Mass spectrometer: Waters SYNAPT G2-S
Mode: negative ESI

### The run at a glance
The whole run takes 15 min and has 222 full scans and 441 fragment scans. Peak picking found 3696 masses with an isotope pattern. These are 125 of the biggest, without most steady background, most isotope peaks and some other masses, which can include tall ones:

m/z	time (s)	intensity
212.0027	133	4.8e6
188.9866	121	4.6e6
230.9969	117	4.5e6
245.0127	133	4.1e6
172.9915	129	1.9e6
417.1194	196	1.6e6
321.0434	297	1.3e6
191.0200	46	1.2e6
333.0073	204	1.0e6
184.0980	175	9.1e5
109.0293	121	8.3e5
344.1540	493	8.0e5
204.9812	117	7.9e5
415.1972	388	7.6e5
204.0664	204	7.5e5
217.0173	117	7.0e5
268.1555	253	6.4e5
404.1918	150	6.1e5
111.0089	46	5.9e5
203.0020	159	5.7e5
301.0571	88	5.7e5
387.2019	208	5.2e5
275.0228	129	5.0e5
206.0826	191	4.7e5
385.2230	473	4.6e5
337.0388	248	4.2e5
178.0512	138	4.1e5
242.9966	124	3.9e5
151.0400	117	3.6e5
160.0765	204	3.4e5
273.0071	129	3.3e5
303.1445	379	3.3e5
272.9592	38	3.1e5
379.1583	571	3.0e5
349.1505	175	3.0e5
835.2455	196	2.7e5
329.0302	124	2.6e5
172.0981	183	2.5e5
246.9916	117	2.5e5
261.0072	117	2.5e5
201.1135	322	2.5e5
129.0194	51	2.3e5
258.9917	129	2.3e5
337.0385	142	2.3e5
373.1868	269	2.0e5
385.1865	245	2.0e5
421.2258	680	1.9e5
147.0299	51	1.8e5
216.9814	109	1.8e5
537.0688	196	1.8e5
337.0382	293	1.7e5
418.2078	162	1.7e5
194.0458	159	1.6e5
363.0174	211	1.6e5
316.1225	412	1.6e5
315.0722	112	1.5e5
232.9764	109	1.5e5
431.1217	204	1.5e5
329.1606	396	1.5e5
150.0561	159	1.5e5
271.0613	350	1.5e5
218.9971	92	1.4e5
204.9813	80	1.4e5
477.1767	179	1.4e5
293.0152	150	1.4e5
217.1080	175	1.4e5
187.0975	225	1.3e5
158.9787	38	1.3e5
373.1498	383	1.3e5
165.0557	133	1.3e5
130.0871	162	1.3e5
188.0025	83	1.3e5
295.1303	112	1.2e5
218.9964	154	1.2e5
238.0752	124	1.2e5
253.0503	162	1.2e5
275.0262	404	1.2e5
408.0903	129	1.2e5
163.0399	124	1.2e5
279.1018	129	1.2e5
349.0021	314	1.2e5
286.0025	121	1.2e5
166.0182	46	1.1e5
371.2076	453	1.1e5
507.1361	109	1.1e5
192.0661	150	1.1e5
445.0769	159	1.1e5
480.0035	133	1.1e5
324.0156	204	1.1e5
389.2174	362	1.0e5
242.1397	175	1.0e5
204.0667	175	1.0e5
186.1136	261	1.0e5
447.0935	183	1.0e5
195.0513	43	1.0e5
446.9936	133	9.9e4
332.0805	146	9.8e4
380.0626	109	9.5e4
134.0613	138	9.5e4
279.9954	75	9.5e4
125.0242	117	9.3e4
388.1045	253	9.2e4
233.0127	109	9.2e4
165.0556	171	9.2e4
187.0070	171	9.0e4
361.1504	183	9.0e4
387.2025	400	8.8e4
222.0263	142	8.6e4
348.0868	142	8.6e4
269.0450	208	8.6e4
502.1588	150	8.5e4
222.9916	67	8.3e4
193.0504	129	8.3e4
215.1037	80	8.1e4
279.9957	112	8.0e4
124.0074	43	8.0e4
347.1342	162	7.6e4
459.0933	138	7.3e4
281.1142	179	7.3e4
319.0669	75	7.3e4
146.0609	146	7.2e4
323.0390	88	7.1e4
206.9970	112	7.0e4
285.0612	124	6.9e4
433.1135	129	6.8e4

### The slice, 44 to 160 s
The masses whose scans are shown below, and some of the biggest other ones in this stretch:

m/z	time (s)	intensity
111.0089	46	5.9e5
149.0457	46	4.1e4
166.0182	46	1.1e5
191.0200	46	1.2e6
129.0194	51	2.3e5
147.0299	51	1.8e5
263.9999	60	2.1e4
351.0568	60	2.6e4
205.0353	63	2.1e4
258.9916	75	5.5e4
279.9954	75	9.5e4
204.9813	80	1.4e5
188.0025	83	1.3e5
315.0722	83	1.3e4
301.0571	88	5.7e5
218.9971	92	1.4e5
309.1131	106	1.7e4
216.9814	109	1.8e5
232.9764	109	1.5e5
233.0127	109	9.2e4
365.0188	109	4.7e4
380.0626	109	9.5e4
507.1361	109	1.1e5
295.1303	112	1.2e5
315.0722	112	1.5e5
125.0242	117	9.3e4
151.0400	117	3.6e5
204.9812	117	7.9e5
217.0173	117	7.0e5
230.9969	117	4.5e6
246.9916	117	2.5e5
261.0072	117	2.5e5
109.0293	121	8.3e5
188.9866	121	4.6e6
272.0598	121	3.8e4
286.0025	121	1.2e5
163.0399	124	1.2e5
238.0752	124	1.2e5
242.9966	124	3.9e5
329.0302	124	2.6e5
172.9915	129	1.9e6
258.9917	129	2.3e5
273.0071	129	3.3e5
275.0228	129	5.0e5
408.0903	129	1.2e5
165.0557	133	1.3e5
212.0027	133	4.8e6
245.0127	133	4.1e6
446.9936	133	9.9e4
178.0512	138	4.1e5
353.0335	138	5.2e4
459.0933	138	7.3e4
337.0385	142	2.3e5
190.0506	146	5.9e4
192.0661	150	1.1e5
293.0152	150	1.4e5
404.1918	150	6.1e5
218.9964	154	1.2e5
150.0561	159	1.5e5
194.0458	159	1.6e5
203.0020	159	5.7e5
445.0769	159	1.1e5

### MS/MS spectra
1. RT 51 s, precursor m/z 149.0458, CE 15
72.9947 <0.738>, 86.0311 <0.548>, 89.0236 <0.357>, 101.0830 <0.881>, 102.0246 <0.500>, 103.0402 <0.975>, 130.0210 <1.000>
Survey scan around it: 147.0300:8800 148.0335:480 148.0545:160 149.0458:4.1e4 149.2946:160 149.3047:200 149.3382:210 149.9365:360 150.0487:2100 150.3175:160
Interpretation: Ion formula probably C5H9O5-. Some main peaks are unassigned, so the spectrum may be mixed.

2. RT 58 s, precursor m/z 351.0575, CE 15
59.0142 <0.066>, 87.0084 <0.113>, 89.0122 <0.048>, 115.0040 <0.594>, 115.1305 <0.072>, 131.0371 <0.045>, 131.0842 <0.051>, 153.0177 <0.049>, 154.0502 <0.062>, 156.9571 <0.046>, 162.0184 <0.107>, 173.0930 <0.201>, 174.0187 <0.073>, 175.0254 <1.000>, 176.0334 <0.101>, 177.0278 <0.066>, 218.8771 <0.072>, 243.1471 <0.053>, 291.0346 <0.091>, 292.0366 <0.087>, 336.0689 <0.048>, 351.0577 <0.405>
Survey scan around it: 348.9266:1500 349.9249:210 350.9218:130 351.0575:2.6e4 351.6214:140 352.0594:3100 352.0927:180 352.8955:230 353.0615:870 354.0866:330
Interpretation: The ion is C12H15O12-.
Peaks: 351.0577: C12H15O12- (precursor); 291.0346: C10H11O10- (C2H4O2 lost); 175.0254: C6H7O6-; 115.0040: C4H3O4-; 87.0084: C3H3O3-; 59.0142: C2H3O2-

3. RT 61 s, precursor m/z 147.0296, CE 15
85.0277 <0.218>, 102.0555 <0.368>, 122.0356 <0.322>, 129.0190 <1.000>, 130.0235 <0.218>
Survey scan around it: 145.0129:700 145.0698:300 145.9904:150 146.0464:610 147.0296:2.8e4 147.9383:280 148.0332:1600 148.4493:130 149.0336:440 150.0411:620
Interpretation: C5H7O5-; most likely C5H8O5 as [M-H]-. No structure assigned. Some main peaks are unassigned, so the spectrum may be mixed.

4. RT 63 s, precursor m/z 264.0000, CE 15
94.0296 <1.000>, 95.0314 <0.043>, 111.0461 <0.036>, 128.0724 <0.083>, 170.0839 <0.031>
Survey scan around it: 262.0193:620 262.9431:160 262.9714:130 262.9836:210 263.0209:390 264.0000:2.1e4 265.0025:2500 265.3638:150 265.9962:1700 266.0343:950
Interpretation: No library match. Candidate ion formulas, none certain: C8H10NO5S2-, score 0.49.

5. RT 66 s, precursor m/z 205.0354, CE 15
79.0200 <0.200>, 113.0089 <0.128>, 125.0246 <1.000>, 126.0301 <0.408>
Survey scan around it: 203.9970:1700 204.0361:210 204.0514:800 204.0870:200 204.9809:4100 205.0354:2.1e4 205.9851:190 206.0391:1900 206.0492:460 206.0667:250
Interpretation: Ion formula probably C7H9O7-.
Peaks: 125.0246: C6H5O3- (CH4O4 lost); 79.0200: C5H3O-

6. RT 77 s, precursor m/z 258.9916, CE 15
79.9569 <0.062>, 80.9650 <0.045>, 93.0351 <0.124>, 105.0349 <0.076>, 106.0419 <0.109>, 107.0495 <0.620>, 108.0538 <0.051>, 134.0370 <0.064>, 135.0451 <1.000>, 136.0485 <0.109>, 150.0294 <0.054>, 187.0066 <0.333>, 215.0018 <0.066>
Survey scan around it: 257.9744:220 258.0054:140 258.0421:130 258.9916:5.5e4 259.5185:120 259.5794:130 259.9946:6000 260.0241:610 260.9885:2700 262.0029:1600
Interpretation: C9H7O7S-; most likely C9H8O7S as [M-H]-. No structure assigned.
Structure candidates for C9H8O7S [M-H]-, most likely first: 2-oxo-3-[4-(sulfooxy)phenyl]propanoic acid, O=C(O)C(=O)Cc1ccc(OS(=O)(=O)O)cc1: 0.44; none of these: 0.56
Peaks: 215.0018: C8H7O5S- (CO2 lost); 187.0066: C7H7O4S- (C2O3 lost); 135.0451: C8H7O2-; 107.0495: C7H7O-; 105.0349: C7H5O-; 93.0351: C6H5O-; 80.9650: HO3S-

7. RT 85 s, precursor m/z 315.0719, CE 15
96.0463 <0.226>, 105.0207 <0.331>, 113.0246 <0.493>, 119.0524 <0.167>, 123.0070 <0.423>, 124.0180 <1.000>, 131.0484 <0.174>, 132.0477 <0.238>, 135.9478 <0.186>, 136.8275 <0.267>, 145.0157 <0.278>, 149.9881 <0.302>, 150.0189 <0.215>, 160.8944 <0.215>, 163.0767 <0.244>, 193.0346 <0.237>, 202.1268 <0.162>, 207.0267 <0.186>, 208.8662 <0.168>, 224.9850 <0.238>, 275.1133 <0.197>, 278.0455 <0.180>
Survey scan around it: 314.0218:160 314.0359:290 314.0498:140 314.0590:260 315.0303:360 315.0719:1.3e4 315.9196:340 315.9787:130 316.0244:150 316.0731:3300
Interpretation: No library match. No confident formula.

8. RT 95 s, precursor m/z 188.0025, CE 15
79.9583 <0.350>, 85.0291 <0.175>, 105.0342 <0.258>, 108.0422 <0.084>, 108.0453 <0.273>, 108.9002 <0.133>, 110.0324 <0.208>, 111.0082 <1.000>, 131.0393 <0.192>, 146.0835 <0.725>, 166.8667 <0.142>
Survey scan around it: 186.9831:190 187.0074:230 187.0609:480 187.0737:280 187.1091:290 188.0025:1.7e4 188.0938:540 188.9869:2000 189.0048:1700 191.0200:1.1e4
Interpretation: C6H6NO4S-; most likely C6H7NO4S as [M-H]-. No structure assigned. A better scan would help confirm this.
Peaks: 111.0082: C5H3O3- (CH3NOS lost); 108.0453: C6H6NO- (SO3 lost); 85.0291: C4H5O2-

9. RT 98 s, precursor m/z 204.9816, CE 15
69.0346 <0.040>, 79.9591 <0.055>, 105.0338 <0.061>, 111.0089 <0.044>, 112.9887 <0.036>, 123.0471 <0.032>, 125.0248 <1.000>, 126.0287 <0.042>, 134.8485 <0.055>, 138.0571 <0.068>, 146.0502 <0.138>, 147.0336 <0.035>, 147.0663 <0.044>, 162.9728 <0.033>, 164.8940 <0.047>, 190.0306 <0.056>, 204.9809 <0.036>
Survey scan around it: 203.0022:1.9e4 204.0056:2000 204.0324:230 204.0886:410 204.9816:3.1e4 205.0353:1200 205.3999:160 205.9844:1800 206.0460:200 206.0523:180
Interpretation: C6H5O6S-; most likely C6H6O6S as [M-H]-. No structure assigned.
Structure candidates for C6H6O6S [M-H]-, most likely first: 3-Hydroxy-2-methyl-4-pyrone sulfate, Cc1occc(=O)c1OS(=O)(=O)O: 0.43; none of these: 0.57
Peaks: 204.9809: C6H5O6S- (precursor); 125.0248: C6H5O3- (SO3 lost); 111.0089: C5H3O3- (CH2O3S lost); 69.0346: C4H5O-

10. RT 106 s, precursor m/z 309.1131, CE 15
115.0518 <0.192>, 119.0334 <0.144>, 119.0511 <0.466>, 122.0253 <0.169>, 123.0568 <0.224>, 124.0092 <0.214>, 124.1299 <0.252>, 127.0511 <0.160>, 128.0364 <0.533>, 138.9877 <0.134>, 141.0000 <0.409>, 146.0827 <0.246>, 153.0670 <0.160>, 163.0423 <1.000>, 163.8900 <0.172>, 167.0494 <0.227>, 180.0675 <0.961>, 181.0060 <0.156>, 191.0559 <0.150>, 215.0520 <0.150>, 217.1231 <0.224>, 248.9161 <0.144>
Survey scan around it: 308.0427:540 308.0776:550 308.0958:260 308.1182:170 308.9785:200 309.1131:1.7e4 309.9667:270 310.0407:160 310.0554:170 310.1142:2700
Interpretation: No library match. No confident formula.

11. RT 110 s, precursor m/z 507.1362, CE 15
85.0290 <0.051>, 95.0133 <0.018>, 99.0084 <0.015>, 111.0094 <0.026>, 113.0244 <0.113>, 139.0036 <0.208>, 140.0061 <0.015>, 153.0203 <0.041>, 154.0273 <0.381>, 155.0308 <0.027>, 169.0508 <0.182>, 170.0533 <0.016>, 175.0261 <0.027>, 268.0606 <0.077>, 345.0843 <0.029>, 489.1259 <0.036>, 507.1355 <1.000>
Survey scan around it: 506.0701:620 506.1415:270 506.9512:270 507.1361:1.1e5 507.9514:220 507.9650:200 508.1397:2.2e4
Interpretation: C20H27O15-; most likely C20H28O15 as [M-H]-. No structure assigned. Class: Organooxygen compounds.
Peaks: 507.1355: C20H27O15- (precursor); 489.1259: C20H25O14- (H2O lost); 345.0843: C14H17O10-; 175.0261: C6H7O6-; 169.0508: C8H9O4-; 153.0203: C7H5O4-; 113.0244: C5H5O3-; 111.0094: C5H3O3-; 99.0084: C4H3O3-; 95.0133: C5H3O2-; 85.0290: C4H5O2-

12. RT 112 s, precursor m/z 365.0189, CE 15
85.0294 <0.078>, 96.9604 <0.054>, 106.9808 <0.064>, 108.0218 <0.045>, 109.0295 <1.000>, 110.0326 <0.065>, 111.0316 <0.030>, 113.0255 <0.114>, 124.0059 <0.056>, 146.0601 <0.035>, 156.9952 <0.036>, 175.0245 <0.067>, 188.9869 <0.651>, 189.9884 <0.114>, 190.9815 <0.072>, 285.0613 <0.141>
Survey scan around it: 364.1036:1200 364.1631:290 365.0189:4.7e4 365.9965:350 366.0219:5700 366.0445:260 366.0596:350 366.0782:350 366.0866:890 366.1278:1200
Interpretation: C12H13O11S-; most likely C12H14O11S as [M-H]-. No structure assigned. Class: Organooxygen compounds.
Structure candidates for C12H14O11S [M-H]-, most likely first: O=C(O)C1OC(Oc2ccccc2OS(=O)(=O)O)C(O)C(O)C1O (in silico): 0.16; none of these: 0.84
Peaks: 285.0613: C12H13O8- (SO3 lost); 188.9869: C6H5O5S-; 175.0245: C6H7O6-; 113.0255: C5H5O3-; 109.0295: C6H5O2-; 106.9808: C2H3O3S-; 96.9604: HO4S-; 85.0294: C4H5O2-

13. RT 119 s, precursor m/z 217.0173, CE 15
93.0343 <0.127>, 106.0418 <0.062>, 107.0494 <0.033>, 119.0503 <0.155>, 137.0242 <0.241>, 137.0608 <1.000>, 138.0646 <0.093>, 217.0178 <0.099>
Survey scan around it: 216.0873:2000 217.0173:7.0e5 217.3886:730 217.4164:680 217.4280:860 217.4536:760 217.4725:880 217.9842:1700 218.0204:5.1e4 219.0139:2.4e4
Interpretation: C8H9O5S-; most likely C8H10O5S as [M-H]-. No structure assigned. Class: Organic sulfuric acids and derivatives.
Structure candidates for C8H10O5S [M-H]-, most likely first: Tyrosol 4-sulfate, O=S(=O)(O)Oc1ccc(CCO)cc1: 0.44; none of these: 0.56
Peaks: 217.0178: C8H9O5S- (precursor); 137.0608: C8H9O2- (SO3 lost); 137.0242: C7H5O3- (CH4O2S lost); 119.0503: C8H7O- (H2O4S lost); 93.0343: C6H5O-

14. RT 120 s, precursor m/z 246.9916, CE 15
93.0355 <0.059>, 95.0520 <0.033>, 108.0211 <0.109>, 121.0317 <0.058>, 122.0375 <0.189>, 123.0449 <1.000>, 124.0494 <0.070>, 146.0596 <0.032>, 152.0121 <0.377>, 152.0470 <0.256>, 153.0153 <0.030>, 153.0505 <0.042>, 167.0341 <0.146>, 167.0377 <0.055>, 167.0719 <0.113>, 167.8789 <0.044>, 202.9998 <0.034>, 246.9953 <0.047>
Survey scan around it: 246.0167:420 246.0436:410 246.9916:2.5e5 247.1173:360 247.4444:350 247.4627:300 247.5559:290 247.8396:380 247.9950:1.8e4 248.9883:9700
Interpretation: C8H7O7S-; most likely C8H8O7S as [M-H]-. No structure assigned. Class: Benzene and substituted derivatives. A better scan would help confirm this.
Structure candidates for C8H8O7S [M-H]-, most likely first: vanillic acid sulfateacid lactone, COc1cc(C(=O)O)ccc1OS(=O)(=O)O: 0.17; 4-methoxy-3-(sulfooxy)benzoic acid, COc1ccc(C(=O)O)cc1OS(=O)(=O)O: 0.15; none of these: 0.68
Peaks: 167.0341: C8H7O4- (SO3 lost); 123.0449: C7H7O2-; 93.0355: C6H5O-

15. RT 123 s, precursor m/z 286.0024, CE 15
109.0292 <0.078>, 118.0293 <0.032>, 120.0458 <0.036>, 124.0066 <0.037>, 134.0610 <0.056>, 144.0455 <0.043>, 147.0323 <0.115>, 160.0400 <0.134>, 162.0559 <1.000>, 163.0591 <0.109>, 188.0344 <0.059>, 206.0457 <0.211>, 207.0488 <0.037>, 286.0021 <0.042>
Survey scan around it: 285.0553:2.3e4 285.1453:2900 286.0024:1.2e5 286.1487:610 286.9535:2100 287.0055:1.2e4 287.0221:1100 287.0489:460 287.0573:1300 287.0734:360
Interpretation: C10H8NO7S-; most likely C10H9NO7S as [M-H]-. No structure assigned.
Structure candidates for C10H9NO7S [M-H]-, most likely first: O=C(O)CC1C(=O)Nc2ccc(OS(=O)(=O)O)cc21 (in silico): 0.14; none of these: 0.86
Peaks: 286.0021: C10H8NO7S- (precursor); 206.0457: C10H8NO4- (SO3 lost); 188.0344: C10H6NO3- (H2O4S lost); 162.0559: C9H8NO2-; 160.0400: C9H6NO2-; 144.0455: C9H6NO-; 134.0610: C8H8NO-; 109.0292: C6H5O2-

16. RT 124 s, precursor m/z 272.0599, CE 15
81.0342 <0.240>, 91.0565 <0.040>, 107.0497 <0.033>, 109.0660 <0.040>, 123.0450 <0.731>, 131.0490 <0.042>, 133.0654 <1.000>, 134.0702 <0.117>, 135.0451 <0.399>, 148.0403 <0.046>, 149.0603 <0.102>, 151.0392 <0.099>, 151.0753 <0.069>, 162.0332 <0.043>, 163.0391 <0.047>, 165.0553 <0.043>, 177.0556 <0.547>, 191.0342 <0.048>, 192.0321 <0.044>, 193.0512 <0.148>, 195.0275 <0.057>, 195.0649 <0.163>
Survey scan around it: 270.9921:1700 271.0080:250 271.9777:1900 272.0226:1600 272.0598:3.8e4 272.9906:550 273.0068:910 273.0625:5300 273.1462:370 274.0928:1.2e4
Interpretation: Ion formula probably C11H14NO5S-.
Peaks: 195.0649: C10H11O4- (CH3NOS lost); 193.0512: C10H9O4- (CH5NOS lost); 191.0342: C10H7O4-; 177.0556: C10H9O3- (CH5NO2S lost); 165.0553: C9H9O3-; 163.0391: C9H7O3-; 151.0753: C9H11O2-; 151.0392: C8H7O3-; 149.0603: C9H9O2-; 148.0403: C8H6NO2-; 135.0451: C8H7O2-; 133.0654: C9H9O-; 131.0490: C9H7O-; 123.0450: C7H7O2-; 91.0565: C7H7-; 81.0342: C5H5O-

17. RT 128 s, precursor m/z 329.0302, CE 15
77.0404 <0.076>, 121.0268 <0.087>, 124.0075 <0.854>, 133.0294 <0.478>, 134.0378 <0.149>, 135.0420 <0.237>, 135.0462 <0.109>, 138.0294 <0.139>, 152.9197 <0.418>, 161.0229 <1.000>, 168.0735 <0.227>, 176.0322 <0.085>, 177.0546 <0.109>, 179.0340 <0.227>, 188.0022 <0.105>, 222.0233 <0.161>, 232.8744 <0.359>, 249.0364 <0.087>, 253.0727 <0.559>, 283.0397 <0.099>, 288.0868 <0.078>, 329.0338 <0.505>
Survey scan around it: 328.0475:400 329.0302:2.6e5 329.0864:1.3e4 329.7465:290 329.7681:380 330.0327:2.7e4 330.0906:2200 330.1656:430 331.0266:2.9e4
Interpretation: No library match. No confident formula.

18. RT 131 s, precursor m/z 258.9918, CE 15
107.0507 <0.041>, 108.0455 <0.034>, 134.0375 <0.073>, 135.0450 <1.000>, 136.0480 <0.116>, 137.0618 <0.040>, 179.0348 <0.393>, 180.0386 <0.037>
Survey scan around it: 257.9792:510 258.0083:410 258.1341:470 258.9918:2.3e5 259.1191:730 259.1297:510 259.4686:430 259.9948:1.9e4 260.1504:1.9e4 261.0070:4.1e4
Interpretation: C9H7O7S-; most likely C9H8O7S as [M-H]-. No structure assigned. Class: Cinnamic acids and derivatives.
Structure candidates for C9H8O7S [M-H]-, most likely first: caffeic acid 3-sulfate, O=C(O)C=Cc1ccc(O)c(OS(=O)(=O)O)c1: 0.12; Caffeic acid 4-O-sulfate, O=C(O)C=Cc1ccc(OS(=O)(=O)O)c(O)c1: 0.11; none of these: 0.77
Peaks: 179.0348: C9H7O4- (SO3 lost); 135.0450: C8H7O2-; 107.0507: C7H7O-

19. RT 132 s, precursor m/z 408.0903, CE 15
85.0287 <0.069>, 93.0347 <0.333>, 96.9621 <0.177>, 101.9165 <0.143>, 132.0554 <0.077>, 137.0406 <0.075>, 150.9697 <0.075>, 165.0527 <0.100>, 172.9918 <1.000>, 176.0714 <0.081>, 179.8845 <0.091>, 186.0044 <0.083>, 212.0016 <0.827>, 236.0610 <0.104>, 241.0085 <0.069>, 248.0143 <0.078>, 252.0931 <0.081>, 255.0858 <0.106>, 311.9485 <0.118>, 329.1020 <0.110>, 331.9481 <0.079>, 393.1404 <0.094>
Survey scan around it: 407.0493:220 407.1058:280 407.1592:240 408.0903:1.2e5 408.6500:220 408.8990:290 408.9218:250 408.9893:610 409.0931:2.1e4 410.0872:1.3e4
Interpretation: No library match. Candidate ion formulas, none certain: C17H18N3O7S-, score 0.09.

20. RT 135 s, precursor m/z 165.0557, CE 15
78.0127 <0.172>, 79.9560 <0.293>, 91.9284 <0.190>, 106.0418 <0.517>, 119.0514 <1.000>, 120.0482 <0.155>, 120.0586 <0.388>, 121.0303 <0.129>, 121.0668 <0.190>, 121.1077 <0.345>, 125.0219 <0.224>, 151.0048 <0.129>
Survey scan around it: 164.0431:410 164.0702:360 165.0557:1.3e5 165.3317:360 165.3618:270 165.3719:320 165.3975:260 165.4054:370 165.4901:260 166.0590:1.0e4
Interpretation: The ion is C9H9O3-.
Peaks: 121.0668: C8H9O- (CO2 lost); 121.0303: C7H5O2- (C2H4O lost); 119.0514: C8H7O- (CH2O2 lost)

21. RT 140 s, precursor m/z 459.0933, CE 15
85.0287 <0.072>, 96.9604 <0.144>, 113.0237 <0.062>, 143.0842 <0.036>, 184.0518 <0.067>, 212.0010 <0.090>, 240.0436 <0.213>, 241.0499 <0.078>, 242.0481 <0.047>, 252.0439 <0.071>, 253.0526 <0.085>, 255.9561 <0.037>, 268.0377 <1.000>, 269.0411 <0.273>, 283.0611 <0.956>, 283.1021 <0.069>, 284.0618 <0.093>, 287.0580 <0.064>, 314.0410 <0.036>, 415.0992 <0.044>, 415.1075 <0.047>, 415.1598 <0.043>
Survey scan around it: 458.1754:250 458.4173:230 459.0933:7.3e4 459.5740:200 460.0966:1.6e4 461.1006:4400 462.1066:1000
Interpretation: C22H19O11-; most likely C22H20O11 as [M-H]-. No structure assigned.
Peaks: 415.1075: C21H19O9- (CO2 lost); 287.0580: C15H11O6-; 283.0611: C16H11O5-; 253.0526: C15H9O4-; 113.0237: C5H5O3-; 85.0287: C4H5O2-

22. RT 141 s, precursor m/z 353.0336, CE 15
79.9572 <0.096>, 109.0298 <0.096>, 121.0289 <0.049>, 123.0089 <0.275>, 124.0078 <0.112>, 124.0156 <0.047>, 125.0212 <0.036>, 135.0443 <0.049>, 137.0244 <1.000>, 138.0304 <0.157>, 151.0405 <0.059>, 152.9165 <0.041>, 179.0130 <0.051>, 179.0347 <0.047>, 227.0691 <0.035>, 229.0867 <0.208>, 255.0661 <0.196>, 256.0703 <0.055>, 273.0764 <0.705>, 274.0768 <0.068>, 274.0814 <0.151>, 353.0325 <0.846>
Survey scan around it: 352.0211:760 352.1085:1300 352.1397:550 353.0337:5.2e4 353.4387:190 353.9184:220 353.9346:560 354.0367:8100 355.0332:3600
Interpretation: Ion formula probably C15H13O8S-.
Structure candidates for C15H14O8S [M-H]-, most likely first: O=S(=O)(O)C1c2ccc(O)cc2OC(c2ccc(O)c(O)c2)C1O: 0.06; O=S(=O)(O)Oc1cccc(C2Oc3cc(O)cc(O)c3CC2O)c1: 0.05; none of these: 0.89
Peaks: 353.0325: C15H13O8S- (precursor); 273.0764: C15H13O5- (SO3 lost); 255.0661: C15H11O4- (H2O4S lost); 229.0867: C14H13O3-; 179.0347: C9H7O4-; 151.0405: C8H7O3-; 137.0244: C7H5O3-; 135.0443: C8H7O2-; 121.0289: C7H5O2-; 109.0298: C6H5O2-

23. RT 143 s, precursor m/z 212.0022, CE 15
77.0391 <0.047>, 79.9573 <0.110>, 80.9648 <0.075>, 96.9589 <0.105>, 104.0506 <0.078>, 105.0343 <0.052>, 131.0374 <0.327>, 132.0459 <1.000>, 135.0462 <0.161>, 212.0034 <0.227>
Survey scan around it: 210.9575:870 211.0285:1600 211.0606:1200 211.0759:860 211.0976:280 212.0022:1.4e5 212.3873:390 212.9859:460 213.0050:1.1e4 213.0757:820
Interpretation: Tentatively Indoxyl sulfate, O=S(=O)(O)Oc1c[nH]c2ccccc12 (C8H7NO4S, [M-H]-).
Structure candidates for C8H7NO4S [M-H]-, most likely first: Indoxyl sulfate, O=S(=O)(O)Oc1c[nH]c2ccccc12: 0.58; none of these: 0.42
Peaks: 212.0034: C8H6NO4S- (precursor); 132.0459: C8H6NO- (SO3 lost); 105.0343: C7H5O-; 104.0506: C7H6N-; 96.9589: HO4S-; 80.9648: HO3S-; 77.0391: C6H5-

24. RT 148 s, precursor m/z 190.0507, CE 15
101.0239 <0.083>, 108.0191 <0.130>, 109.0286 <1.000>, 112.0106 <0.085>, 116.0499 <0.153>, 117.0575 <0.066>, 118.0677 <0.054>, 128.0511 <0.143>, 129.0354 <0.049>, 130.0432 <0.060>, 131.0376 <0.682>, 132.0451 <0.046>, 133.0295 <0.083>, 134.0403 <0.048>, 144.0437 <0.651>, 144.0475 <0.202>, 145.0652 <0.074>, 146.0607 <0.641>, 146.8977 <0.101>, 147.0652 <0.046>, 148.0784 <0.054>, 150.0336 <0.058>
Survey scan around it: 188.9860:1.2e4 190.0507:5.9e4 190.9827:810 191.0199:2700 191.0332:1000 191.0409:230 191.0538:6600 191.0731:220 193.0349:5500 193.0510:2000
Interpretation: The ion is C10H8NO3-.
Peaks: 146.0607: C9H8NO- (CO2 lost); 133.0295: C8H5O2- (C2H3NO lost); 132.0451: C8H6NO- (C2H2O2 lost); 129.0354: C9H5O- (CH3NO2 lost); 128.0511: C9H6N- (CH2O3 lost); 118.0677: C8H8N- (C2O3 lost); 116.0499: C8H6N- (C2H2O3 lost); 109.0286: C6H5O2- (C4H3NO lost); 101.0239: C4H5O3- (C6H3N lost)

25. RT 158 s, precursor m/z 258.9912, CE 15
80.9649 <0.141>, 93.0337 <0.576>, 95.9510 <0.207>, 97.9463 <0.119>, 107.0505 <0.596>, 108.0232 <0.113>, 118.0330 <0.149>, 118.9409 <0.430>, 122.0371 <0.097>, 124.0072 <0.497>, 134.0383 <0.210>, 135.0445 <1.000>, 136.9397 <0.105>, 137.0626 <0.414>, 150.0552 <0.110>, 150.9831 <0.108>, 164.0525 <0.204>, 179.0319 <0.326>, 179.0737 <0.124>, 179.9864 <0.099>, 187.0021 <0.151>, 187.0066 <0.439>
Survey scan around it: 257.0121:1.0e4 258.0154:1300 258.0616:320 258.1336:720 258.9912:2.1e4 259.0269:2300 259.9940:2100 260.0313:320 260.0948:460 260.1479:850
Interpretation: Ion formula probably C9H7O7S-.
Structure candidates for C9H8O7S [M-H]-, most likely first: Caffeic acid 4-O-sulfate, O=C(O)C=Cc1ccc(OS(=O)(=O)O)c(O)c1: 0.10; caffeic acid 3-sulfate, O=C(O)C=Cc1ccc(O)c(OS(=O)(=O)O)c1: 0.07; 2-oxo-3-[4-(sulfooxy)phenyl]propanoic acid, O=C(O)C(=O)Cc1ccc(OS(=O)(=O)O)cc1: 0.06; none of these: 0.77
Peaks: 187.0066: C7H7O4S- (C2O3 lost); 135.0445: C8H7O2-; 107.0505: C7H7O-; 93.0337: C6H5O-; 80.9649: HO3S-

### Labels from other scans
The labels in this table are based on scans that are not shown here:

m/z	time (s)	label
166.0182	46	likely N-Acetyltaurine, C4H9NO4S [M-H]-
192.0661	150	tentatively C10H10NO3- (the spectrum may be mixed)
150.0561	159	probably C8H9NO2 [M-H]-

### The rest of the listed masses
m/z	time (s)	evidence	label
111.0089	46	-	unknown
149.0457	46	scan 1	tentatively C5H9O5- (the spectrum may be mixed)
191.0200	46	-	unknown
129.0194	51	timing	probably [M-H-H2O]- of the molecule that gives 147.0299 (C5H8O5)
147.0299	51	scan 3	probably C5H8O5 [M-H]- (the spectrum may be mixed)
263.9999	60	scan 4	unknown
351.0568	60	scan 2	C12H15O12-
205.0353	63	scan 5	tentatively C7H9O7-
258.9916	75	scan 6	probably C9H8O7S [M-H]-
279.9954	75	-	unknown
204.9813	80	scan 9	probably C6H6O6S [M-H]-
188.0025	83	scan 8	probably C6H7NO4S [M-H]-
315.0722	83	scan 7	unknown
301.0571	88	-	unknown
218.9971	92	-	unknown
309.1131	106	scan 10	unknown
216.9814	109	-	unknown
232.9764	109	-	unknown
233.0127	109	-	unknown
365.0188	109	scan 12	probably C12H14O11S [M-H]-
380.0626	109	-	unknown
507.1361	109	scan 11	probably C20H28O15 [M-H]-
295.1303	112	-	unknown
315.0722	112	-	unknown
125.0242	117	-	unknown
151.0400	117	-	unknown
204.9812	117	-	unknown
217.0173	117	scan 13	probably C8H10O5S [M-H]-
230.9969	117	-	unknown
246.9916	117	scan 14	probably C8H8O7S [M-H]-
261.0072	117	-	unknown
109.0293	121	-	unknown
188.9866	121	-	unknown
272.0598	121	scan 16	tentatively C11H14NO5S-
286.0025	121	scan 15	probably C10H9NO7S [M-H]-
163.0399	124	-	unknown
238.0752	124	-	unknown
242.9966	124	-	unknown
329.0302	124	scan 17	unknown
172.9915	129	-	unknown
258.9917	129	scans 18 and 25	probably C9H8O7S [M-H]-
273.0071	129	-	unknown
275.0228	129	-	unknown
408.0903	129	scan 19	unknown
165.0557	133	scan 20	C9H9O3-
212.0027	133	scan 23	tentatively Indoxyl sulfate, C8H7NO4S [M-H]-
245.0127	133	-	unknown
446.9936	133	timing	probably [2M+Na-2H]- of the molecule that gives 212.0027 (tentatively Indoxyl sulfate)
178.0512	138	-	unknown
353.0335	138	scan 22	tentatively C15H13O8S-
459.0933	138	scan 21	probably C22H20O11 [M-H]-
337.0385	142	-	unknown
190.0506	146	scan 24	C10H8NO3-
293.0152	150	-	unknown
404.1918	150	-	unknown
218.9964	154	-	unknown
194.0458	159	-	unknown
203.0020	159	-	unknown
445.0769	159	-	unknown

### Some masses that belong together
- At 51 s, 2 masses probably come from one molecule, C5H8O5: 147.0299 [M-H]- and 129.0194 [M-H-H2O]-.
- At 133 s, 2 masses probably come from one molecule, tentatively Indoxyl sulfate (C8H7NO4S): 212.0027 [M-H]- and 446.9936 [2M+Na-2H]-.